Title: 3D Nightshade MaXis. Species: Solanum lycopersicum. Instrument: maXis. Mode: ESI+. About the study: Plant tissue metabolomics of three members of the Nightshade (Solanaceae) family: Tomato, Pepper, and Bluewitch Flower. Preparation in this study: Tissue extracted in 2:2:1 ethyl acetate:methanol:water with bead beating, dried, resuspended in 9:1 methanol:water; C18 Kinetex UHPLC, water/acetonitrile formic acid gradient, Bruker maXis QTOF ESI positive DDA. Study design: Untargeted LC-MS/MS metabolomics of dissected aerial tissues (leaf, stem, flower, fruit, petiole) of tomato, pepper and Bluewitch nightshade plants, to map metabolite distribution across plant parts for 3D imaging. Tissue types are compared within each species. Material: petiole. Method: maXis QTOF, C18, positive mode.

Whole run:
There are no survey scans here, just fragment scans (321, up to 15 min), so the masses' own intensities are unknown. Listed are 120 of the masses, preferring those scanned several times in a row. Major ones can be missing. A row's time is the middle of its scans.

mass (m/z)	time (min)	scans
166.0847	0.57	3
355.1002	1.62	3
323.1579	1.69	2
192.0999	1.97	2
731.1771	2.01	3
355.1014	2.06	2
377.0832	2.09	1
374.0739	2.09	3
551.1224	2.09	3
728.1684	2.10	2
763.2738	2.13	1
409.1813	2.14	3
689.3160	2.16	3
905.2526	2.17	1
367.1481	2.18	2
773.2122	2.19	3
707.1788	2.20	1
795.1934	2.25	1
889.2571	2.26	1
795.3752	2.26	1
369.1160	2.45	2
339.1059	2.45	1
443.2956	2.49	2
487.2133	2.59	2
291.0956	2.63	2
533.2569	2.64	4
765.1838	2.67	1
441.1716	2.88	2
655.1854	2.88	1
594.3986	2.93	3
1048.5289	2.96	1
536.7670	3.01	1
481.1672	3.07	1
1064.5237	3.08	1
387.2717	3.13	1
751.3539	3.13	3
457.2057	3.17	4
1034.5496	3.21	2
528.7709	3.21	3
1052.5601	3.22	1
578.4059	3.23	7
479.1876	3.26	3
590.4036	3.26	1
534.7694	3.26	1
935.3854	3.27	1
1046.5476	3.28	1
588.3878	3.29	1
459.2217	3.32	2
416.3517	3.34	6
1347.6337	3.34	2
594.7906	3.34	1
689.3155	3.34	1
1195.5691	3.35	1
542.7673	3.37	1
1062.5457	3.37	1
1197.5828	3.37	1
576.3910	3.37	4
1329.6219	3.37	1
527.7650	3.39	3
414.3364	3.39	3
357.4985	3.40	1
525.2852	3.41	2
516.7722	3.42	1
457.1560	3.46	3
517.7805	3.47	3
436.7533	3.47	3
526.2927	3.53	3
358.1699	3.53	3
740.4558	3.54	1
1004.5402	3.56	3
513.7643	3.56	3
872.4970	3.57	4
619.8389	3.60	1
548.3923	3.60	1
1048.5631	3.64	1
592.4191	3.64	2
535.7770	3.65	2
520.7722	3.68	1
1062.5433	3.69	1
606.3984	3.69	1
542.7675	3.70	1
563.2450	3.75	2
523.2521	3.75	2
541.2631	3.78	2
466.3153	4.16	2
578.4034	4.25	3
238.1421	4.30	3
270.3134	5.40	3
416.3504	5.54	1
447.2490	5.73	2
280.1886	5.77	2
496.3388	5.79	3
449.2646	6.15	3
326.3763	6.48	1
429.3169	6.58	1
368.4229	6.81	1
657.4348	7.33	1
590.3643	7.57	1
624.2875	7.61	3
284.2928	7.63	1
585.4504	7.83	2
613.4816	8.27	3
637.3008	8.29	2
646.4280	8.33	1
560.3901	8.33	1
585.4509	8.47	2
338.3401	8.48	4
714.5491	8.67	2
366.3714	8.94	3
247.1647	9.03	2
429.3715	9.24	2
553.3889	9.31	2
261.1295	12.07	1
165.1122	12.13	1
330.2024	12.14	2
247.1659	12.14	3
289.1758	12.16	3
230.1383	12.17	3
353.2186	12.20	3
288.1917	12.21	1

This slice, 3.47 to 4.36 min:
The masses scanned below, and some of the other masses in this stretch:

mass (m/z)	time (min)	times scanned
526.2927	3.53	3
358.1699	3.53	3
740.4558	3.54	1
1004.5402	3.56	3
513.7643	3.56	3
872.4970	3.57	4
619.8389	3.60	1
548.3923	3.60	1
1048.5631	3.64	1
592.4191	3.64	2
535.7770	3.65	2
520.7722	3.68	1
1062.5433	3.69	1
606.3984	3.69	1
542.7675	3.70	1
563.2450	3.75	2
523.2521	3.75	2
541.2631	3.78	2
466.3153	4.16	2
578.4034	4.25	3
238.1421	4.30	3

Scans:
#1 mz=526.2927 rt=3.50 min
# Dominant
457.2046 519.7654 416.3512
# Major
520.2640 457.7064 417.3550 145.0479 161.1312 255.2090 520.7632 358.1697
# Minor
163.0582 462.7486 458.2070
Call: By mass alone: 161.1312 C12H17+. Formula: undetermined. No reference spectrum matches.

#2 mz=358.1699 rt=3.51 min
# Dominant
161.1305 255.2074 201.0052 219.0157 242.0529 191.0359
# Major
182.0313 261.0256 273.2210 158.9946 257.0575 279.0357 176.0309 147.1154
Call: By mass alone: 161.1305 C12H17+, 147.1154 C11H15+. Formula: undetermined. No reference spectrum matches.

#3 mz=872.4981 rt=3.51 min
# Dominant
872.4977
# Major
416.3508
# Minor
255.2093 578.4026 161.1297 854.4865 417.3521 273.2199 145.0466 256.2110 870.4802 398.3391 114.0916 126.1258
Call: Ion C44H74NO16+, likely [M+H]+ of C44H73NO16; structure open. (p = 0.95). Likely class: Steroids and steroid derivatives.
Fragment ions:
126.1258 C8H16N+
255.2093 C19H27+
273.2199 C19H29O+
398.3391 C27H44NO+
416.3508 C27H46NO2+
578.4026 C33H56NO7+
854.4865 C44H72NO15+ (H2O lost)
872.4977 C44H74NO16+ precursor
Chance of each structure for C44H73NO16 [M+H]+:
CC1CCC2(NC1)OC1CC3C4CCC5CC(OC6OC(CO)C(OC7OC(CO)C(O)C(O)C7OC7OCC(O)C(O)C7O)C(O)C6O)CCC5(C)C4CCC3(C)C1C2C, p=7%
CC1CCC2(NC1)OC1CC3C4CCC5CC(OC6OC(CO)C(O)C(OC7OCC(O)C(O)C7O)C6OC6OC(CO)C(O)C(O)C6O)CCC5(C)C4CCC3(C)C1C2C (in silico), p=3%
other, p=90%

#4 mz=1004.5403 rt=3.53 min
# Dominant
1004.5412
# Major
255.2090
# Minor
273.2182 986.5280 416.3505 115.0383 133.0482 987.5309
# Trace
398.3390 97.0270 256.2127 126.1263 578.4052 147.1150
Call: Ion C49H82NO20+, likely [M+H]+ of C49H81NO20; structure open. (p = 0.98). Likely class: Steroids and steroid derivatives.
Fragment ions:
97.0270 C5H5O2+
115.0383 C5H7O3+
126.1263 C8H16N+
133.0482 C5H9O4+
147.1150 C11H15+
255.2090 C19H27+
273.2182 C19H29O+
398.3390 C27H44NO+
416.3505 C27H46NO2+
986.5280 C49H80NO19+ (H2O lost)
987.5309 C49H81NO19+•
1004.5412 C49H82NO20+ precursor

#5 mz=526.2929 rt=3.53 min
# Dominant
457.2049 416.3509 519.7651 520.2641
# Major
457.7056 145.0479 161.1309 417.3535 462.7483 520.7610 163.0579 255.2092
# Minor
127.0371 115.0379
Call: By mass alone: 161.1309 C12H17+, 115.0379 C5H7O3+. Formula: undetermined. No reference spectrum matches.

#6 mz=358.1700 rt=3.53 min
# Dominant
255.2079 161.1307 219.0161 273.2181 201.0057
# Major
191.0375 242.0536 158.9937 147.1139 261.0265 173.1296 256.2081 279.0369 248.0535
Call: By mass alone: 161.1307 C12H17+. Formula: undetermined. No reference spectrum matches.

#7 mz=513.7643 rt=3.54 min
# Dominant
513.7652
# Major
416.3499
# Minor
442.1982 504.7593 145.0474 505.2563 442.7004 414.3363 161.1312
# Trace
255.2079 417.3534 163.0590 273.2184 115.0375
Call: By mass alone: 161.1312 C12H17+, 115.0375 C5H7O3+. Formula: undetermined. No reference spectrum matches.

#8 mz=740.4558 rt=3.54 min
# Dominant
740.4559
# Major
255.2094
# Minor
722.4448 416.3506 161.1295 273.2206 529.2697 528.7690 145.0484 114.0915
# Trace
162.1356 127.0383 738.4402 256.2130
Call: Ion C39H66NO12+, likely [M+H]+ of C39H65NO12; structure open. (p = 0.95). Likely class: Steroids and steroid derivatives.
Fragment ions:
127.0383 C6H7O3+
145.0484 C6H9O4+
255.2094 C19H27+
273.2206 C19H29O+
416.3506 C27H46NO2+
722.4448 C39H64NO11+ (H2O lost)
740.4559 C39H66NO12+ precursor
Chance of each structure for C39H65NO12 [M+H]+:
gamma-Tomatine, CC1CCC2(NC1)OC1CC3C4CCC5CC(OC6OC(CO)C(OC7OC(CO)C(O)C(O)C7O)C(O)C6O)CCC5(C)C4CCC3(C)C1C2C, p=16%
CC1CCC2(NC1)OC1CC3C4CCC5CC(OC6OC(CO)C(O)C(O)C6OC6OC(CO)C(O)C(O)C6O)CCC5(C)C4CCC3(C)C1C2C (in silico), p=5%
CC1CCC2(NC1)OC1CC3C4CCC5CC(OC6OC(CO)C(O)C(OC7OC(CO)C(O)C(O)C7O)C6O)CCC5(C)C4CCC3(C)C1C2C (in silico), p=4%
other, p=75%

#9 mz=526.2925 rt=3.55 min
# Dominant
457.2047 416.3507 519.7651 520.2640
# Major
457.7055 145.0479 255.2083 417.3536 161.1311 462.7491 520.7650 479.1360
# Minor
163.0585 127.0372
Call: By mass alone: 161.1311 C12H17+. Formula: undetermined. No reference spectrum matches.

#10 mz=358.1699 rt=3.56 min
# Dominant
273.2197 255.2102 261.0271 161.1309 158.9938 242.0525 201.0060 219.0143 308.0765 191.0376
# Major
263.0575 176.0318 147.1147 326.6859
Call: By mass alone: 161.1309 C12H17+. Formula: undetermined. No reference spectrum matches.

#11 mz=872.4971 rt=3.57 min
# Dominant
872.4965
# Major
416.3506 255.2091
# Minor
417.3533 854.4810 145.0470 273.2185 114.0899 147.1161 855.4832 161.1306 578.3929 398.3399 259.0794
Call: Ion C44H74NO16+, likely [M+H]+ of C44H73NO16; structure open. (p = 0.97). Likely class: Steroids and steroid derivatives.
Fragment ions:
114.0899 C6H12NO+
147.1161 C11H15+
161.1306 C12H17+
255.2091 C19H27+
259.0794 C11H15O7+
273.2185 C19H29O+
398.3399 C27H44NO+
416.3506 C27H46NO2+
854.4810 C44H72NO15+ (H2O lost)
872.4965 C44H74NO16+ precursor
Chance of each structure for C44H73NO16 [M+H]+:
CC1CCC2(NC1)OC1CC3C4CCC5CC(OC6OC(CO)C(OC7OC(CO)C(O)C(O)C7OC7OCC(O)C(O)C7O)C(O)C6O)CCC5(C)C4CCC3(C)C1C2C, p=7%
CC1CCC2(NC1)OC1CC3C4CCC5CC(OC6OC(CO)C(O)C(OC7OCC(O)C(O)C7O)C6OC6OC(CO)C(O)C(O)C6O)CCC5(C)C4CCC3(C)C1C2C (in silico), p=3%
other, p=90%

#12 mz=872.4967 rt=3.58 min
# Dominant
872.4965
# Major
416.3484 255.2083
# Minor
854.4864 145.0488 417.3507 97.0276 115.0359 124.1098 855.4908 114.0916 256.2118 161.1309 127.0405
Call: Ion C44H74NO16+, likely [M+H]+ of C44H73NO16; structure open. (p = 0.94). Likely class: Steroids and steroid derivatives.
Fragment ions:
97.0276 C5H5O2+
127.0405 C9H5N+•
145.0488 C6H9O4+
161.1309 C12H17+
255.2083 C19H27+
416.3484 C27H46NO2+
854.4864 C44H72NO15+ (H2O lost)
872.4965 C44H74NO16+ precursor
Chance of each structure for C44H73NO16 [M+H]+:
CC1CCC2(NC1)OC1CC3C4CCC5CC(OC6OC(CO)C(OC7OC(CO)C(O)C(O)C7OC7OCC(O)C(O)C7O)C(O)C6O)CCC5(C)C4CCC3(C)C1C2C, p=7%
CC1CCC2(NC1)OC1CC3C4CCC5CC(OC6OC(CO)C(O)C(OC7OCC(O)C(O)C7O)C6OC6OC(CO)C(O)C(O)C6O)CCC5(C)C4CCC3(C)C1C2C (in silico), p=3%
other, p=90%

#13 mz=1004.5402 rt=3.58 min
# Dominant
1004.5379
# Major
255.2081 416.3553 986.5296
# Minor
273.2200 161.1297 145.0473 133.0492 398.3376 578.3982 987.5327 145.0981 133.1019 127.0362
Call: Ion C49H82NO20+, likely [M+H]+ of C49H81NO20; structure open. (p = 0.88). Likely class: Steroids and steroid derivatives.
Fragment ions:
133.0492 C5H9O4+
145.0473 C6H9O4+
255.2081 C19H27+
273.2200 C19H29O+
398.3376 C27H44NO+
578.3982 C33H56NO7+
986.5296 C49H80NO19+ (H2O lost)
1004.5379 C49H82NO20+ precursor

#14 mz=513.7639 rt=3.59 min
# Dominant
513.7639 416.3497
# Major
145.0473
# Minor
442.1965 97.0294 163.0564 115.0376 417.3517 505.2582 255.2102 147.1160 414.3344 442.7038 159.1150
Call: By mass alone: 159.1150 C12H15+, 147.1160 C11H15+, 115.0376 C5H7O3+. Formula: undetermined. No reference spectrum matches.

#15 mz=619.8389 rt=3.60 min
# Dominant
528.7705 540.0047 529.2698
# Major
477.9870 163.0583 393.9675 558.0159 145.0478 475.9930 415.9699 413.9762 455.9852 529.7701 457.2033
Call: Losses from the precursor: C3H9NO2 to 528.7705. Formula: undetermined. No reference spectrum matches.

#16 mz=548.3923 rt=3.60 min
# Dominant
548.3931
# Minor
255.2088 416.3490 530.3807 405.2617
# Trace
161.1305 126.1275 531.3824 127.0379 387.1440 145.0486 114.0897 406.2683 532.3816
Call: Ion formula probably C32H54NO6+. (p = 0.87). Likely class: Steroids and steroid derivatives.
Fragment ions:
114.0897 C6H12NO+
126.1275 C8H16N+
127.0379 C6H7O3+
145.0486 C6H9O4+
161.1305 C12H17+
255.2088 C19H27+
405.2617 C24H37O5+ (C8H17NO lost)
406.2683 C24H38O5+•
416.3490 C27H46NO2+ (C5H8O4 lost)
530.3807 C32H52NO5+ (H2O lost)
548.3931 C32H54NO6+ precursor

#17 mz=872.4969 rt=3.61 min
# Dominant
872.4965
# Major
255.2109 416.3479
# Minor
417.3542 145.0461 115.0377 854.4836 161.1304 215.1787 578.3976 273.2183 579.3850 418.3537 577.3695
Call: The ion is C44H74NO16+. (p = 0.95). Likely class: Steroids and steroid derivatives.
Fragment ions:
115.0377 C5H7O3+
161.1304 C12H17+
215.1787 C16H23+
273.2183 C19H29O+
416.3479 C27H46NO2+
417.3542 C24H49O5+
577.3695 C33H53O8+
579.3850 C33H55O8+
854.4836 C44H72NO15+ (H2O lost)
872.4965 C44H74NO16+ precursor

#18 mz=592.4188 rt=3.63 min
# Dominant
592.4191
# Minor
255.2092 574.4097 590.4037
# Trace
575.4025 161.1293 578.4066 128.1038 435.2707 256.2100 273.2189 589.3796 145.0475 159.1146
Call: Ion formula probably C34H58NO7+. This scan alone may not settle the call.

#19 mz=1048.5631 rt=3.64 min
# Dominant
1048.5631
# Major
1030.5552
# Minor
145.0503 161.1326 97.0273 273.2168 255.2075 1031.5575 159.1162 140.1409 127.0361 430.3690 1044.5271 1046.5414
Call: Ion formula probably C51H86NO21+. This scan alone may not settle the call. (p = 0.84).
Fragment ions:
97.0273 C5H5O2+
145.0503 C9H7NO+•
159.1162 C12H15+
255.2075 C19H27+
1030.5552 C51H84NO20+ (H2O lost)
1048.5631 C51H86NO21+ precursor
Chance of each structure for C51H85NO21 [M+H]+:
Commersonine, CC1CCC2C(C)C3C(CC4C5CCC6CC(OC7OC(CO)C(OC8OC(CO)C(O)C(OC9OC(CO)C(O)C(O)C9O)C8OC8OC(CO)C(O)C(O)C8O)C(O)C7O)CCC6(C)C5CCC43C)N2C1, p=16%
CC1CCC2(NC1)OC1CC3C4CCC5CC(OC6OC(CO)C(OC7OC(CO)C(O)C(O)C7OC7OC(CO)C(O)C(O)C7O)C(O)C6OC6OC(C)C(O)C(O)C6O)CCC5(C)C4CCC3(C)C1C2C, p=3%
other, p=81%

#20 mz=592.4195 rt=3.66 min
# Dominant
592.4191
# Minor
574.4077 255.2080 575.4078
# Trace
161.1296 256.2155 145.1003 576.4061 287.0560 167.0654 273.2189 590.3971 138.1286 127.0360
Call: Ion C34H58NO7+, likely [M+H]+ of C34H57NO7; structure open. (p = 0.89). Likely class: Steroids and steroid derivatives.
Fragment ions:
145.1003 C11H13+
255.2080 C19H27+
256.2155 C19H28+•
273.2189 C19H29O+
574.4077 C34H56NO6+ (H2O lost)
592.4191 C34H58NO7+ precursor
Chance of each structure for C34H57NO7 [M+H]+:
CC1CCC2(OC3CC4C5CCC6CC(OC7OC(CO)C(O)C(O)C7O)CCC6(C)C5CCC4(C)C3C2C)N(C)C1 (in silico), p=18%
other, p=82%

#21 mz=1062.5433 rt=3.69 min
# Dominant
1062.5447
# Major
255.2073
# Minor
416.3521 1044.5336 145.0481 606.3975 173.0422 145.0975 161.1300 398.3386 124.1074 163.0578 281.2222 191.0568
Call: Ion formula probably C51H84NO22+. (p = 0.84).
Fragment ions:
145.0481 C6H9O4+
161.1300 C12H17+
163.0578 C6H11O5+
173.0422 C7H9O5+
191.0568 C10H9NO3+•
255.2073 C19H27+
281.2222 C21H29+
398.3386 C27H44NO+
606.3975 C34H56NO8+
1044.5336 C51H82NO21+ (H2O lost)
1062.5447 C51H84NO22+ precursor

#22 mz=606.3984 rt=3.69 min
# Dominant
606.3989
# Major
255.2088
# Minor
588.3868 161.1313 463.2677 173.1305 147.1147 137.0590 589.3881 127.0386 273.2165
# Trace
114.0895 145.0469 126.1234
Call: Ion C34H56NO8+, likely [M+H]+ of C34H55NO8; structure open. (p = 0.76). Likely class: Steroids and steroid derivatives.
Fragment ions:
114.0895 C6H12NO+
127.0386 C6H7O3+
137.0590 C8H9O2+
147.1147 C11H15+
161.1313 C12H17+
173.1305 C13H17+
255.2088 C19H27+
463.2677 C26H39O7+ (C8H17NO lost)
588.3868 C34H54NO7+ (H2O lost)
606.3989 C34H56NO8+ precursor
Chance of each structure for C34H55NO8 [M+H]+:
COC(=O)C1OC(OC2CCC3(C)C(CCC4C3CCC3(C)C4CC4OC5(CCC(C)CN5)C(C)C43)C2)C(O)C(O)C1O (in silico), p=13%
other, p=87%

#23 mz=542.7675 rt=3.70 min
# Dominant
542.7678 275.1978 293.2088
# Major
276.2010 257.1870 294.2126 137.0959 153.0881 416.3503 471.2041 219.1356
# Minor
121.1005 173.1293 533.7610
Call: By mass alone: 137.0959 C9H13O+, 121.1005 C9H13+. Formula: undetermined. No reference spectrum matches.

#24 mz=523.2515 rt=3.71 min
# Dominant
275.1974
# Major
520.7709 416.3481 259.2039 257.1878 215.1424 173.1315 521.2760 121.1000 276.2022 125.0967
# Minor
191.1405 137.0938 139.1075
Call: Ion formula probably C27H39O10+. (p = 0.65).
Fragment ions:
121.1000 C9H13+
173.1315 C13H17+
191.1405 C13H19O+
215.1424 C15H19O+
257.1878 C18H25O+
259.2039 C18H27O+
275.1974 C18H27O2+
Chance of each structure for C27H38O10 [M+H]+:
CC(C=CC1=C(C)C(=O)CCC1(C)C)=CC=CC(C)OC1OC(COC(=O)CC(=O)O)C(O)C(O)C1O (in silico), p=12%
other, p=88%

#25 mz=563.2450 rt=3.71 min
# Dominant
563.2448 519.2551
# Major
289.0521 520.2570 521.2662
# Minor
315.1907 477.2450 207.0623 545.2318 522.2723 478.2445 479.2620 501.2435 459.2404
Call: Ion C27H40NaO11+, likely [M+Na]+ of C27H40O11; structure open. This scan alone may not settle the call. (p = 0.88).
Fragment ions:
477.2450 C26H37O8+ (CH3NaO3 lost)
479.2620 C26H39O8+ (CHNaO3 lost)
501.2435 C26H38NaO8+ (CH2O3 lost)
519.2551 C26H40NaO9+ (CO2 lost)
545.2318 C27H38NaO10+ (H2O lost)
563.2448 C27H40NaO11+ precursor

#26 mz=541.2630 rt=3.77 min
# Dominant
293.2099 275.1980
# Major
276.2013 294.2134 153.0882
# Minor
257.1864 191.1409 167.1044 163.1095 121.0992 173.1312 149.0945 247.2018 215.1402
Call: Elutes with scan 25, and together they fit one molecule, C27H40O11, as [M+Na]+ there and [M+H]+ here. The ion is then C27H41O11+.
Fragment ions:
121.0992 C9H13+
149.0945 C10H13O+
163.1095 C11H15O+
167.1044 C10H15O2+
173.1312 C13H17+
191.1409 C13H19O+
215.1402 C15H19O+
257.1864 C18H25O+
275.1980 C18H27O2+
293.2099 C18H29O3+

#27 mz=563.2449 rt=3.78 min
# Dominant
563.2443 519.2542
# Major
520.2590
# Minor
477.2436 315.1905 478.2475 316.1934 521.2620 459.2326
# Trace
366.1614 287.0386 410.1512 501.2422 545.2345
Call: Ion C27H40NaO11+, likely [M+Na]+ of C27H40O11; structure open. (p = 0.94).
Fragment ions:
287.0386 C11H11O9+
315.1905 C18H28NaO3+
501.2422 C26H38NaO8+ (CH2O3 lost)
519.2542 C26H40NaO9+ (CO2 lost)
545.2345 C27H38NaO10+ (H2O lost)
563.2443 C27H40NaO11+ precursor

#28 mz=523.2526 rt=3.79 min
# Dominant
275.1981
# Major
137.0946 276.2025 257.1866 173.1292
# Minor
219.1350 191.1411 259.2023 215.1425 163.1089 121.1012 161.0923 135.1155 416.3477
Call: Ion formula probably C27H39O10+. (p = 0.65).
Fragment ions:
121.1012 C9H13+
135.1155 C10H15+
137.0946 C9H13O+
191.1411 C13H19O+
215.1425 C15H19O+
219.1350 C14H19O2+
257.1866 C18H25O+
259.2023 C18H27O+
275.1981 C18H27O2+
Chance of each structure for C27H38O10 [M+H]+:
CC(C=CC1=C(C)C(=O)CCC1(C)C)=CC=CC(C)OC1OC(COC(=O)CC(=O)O)C(O)C(O)C1O (in silico), p=12%
other, p=88%

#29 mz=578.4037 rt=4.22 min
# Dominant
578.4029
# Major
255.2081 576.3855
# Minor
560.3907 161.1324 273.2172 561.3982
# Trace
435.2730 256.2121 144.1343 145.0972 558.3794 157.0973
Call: Ion C33H56NO7+, likely [M+H]+ of C33H55NO7; structure open.

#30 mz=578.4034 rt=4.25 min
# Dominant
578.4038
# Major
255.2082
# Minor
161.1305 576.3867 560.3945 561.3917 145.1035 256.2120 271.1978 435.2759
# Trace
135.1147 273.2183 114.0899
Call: [M+H]+ of C33H55NO7; a weak lead is CC1CCC2(NC1)OC1CC3C4CCC5CC(OC6OC(CO)C(O)C(O)C6O)CCC5(C)C4CCC3(C)C1C2C or something close to it.

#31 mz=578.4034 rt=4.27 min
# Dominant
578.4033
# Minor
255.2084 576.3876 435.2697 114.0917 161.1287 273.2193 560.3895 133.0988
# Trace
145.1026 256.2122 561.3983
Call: [M+H]+ of C33H55NO7; a weak lead is CC1CCC2(NC1)OC1CC3C4CCC5CC(OC6OC(CO)C(O)C(O)C6O)CCC5(C)C4CCC3(C)C1C2C or something close to it. (p = 0.52). Likely class: Steroids and steroid derivatives.
Fragment ions:
255.2084 C19H27+
273.2193 C19H29O+
435.2697 C25H39O6+ (C8H17NO lost)
560.3895 C33H54NO6+ (H2O lost)
561.3983 C33H55NO6+•
578.4033 C33H56NO7+ precursor
Chance of each structure for C33H55NO7 [M+H]+:
CC1CCC2(NC1)OC1CC3C4CCC5CC(OC6OC(CO)C(O)C(O)C6O)CCC5(C)C4CCC3(C)C1C2C, p=38%
Capsicastrine, CC1CCC(C(C)C2C(O)CC3C4CC=C5CC(OC6OC(CO)C(O)C(O)C6O)CCC5(C)C4CCC32C)NC1, p=6%
other, p=56%

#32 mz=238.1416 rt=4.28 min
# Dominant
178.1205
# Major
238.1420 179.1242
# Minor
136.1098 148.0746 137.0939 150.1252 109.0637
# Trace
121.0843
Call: Ion C13H20NO3+, likely [M+H]+ of C13H19NO3; structure open. (p = 0.85).
Fragment ions:
109.0637 C7H9O+ (C6H11NO2 lost)
136.1098 C9H14N+ (C4H6O3 lost)
137.0939 C9H13O+ (C4H7NO2 lost)
148.0746 C9H10NO+ (C4H10O2 lost)
178.1205 C11H16NO+ (C2H4O2 lost)
238.1420 C13H20NO3+ precursor

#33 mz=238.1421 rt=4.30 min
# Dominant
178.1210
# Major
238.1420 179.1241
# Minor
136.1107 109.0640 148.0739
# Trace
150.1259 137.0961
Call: Ion C13H20NO3+, likely [M+H]+ of C13H19NO3; structure open. (p = 0.86).
Fragment ions:
109.0640 C7H9O+ (C6H11NO2 lost)
136.1107 C9H14N+ (C4H6O3 lost)
148.0739 C9H10NO+ (C4H10O2 lost)
178.1210 C11H16NO+ (C2H4O2 lost)
238.1420 C13H20NO3+ precursor

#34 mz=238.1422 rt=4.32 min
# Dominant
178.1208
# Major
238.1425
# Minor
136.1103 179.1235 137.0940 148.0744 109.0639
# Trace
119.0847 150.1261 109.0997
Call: Ion C13H20NO3+, likely [M+H]+ of C13H19NO3; structure open. (p = 0.86).
Fragment ions:
109.0639 C7H9O+ (C6H11NO2 lost)
136.1103 C9H14N+ (C4H6O3 lost)
137.0940 C9H13O+ (C4H7NO2 lost)
148.0744 C9H10NO+ (C4H10O2 lost)
178.1208 C11H16NO+ (C2H4O2 lost)
238.1425 C13H20NO3+ precursor

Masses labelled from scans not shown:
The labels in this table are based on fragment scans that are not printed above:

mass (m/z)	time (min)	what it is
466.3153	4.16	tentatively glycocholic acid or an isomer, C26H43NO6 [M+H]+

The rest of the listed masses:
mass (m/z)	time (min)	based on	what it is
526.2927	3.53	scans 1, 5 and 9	not assigned
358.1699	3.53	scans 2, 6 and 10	not assigned
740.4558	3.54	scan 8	probably C39H65NO12 [M+H]+
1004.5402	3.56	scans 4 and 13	probably C49H81NO20 [M+H]+
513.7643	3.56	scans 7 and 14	not assigned
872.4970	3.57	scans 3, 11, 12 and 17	probably C44H73NO16 [M+H]+
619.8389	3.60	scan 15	not assigned
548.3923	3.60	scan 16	tentatively C32H54NO6+
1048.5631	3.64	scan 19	tentatively C51H86NO21+
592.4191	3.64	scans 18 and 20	probably C34H57NO7 [M+H]+
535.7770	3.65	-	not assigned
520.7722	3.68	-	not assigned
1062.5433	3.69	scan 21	tentatively C51H84NO22+
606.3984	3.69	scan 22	probably C34H55NO8 [M+H]+
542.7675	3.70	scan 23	not assigned
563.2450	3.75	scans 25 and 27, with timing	probably [M+Na]+ of the molecule that gives 541.2631 (C27H40O11)
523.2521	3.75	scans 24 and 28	tentatively C27H39O10+
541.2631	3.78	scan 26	probably C27H40O11 [M+H]+
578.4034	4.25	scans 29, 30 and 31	tentatively CC1CCC2(NC1)OC1CC3C4CCC5CC(OC6OC(CO)C(O)C(O)C6O)CCC5(C)C4CCC3(C)C1C2C or an isomer, C33H55NO7 [M+H]+
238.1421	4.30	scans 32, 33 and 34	probably C13H19NO3 [M+H]+

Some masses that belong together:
- At 3.78 min, 2 masses probably come from one molecule, C27H40O11: 541.2631 [M+H]+ and 563.2450 [M+Na]+.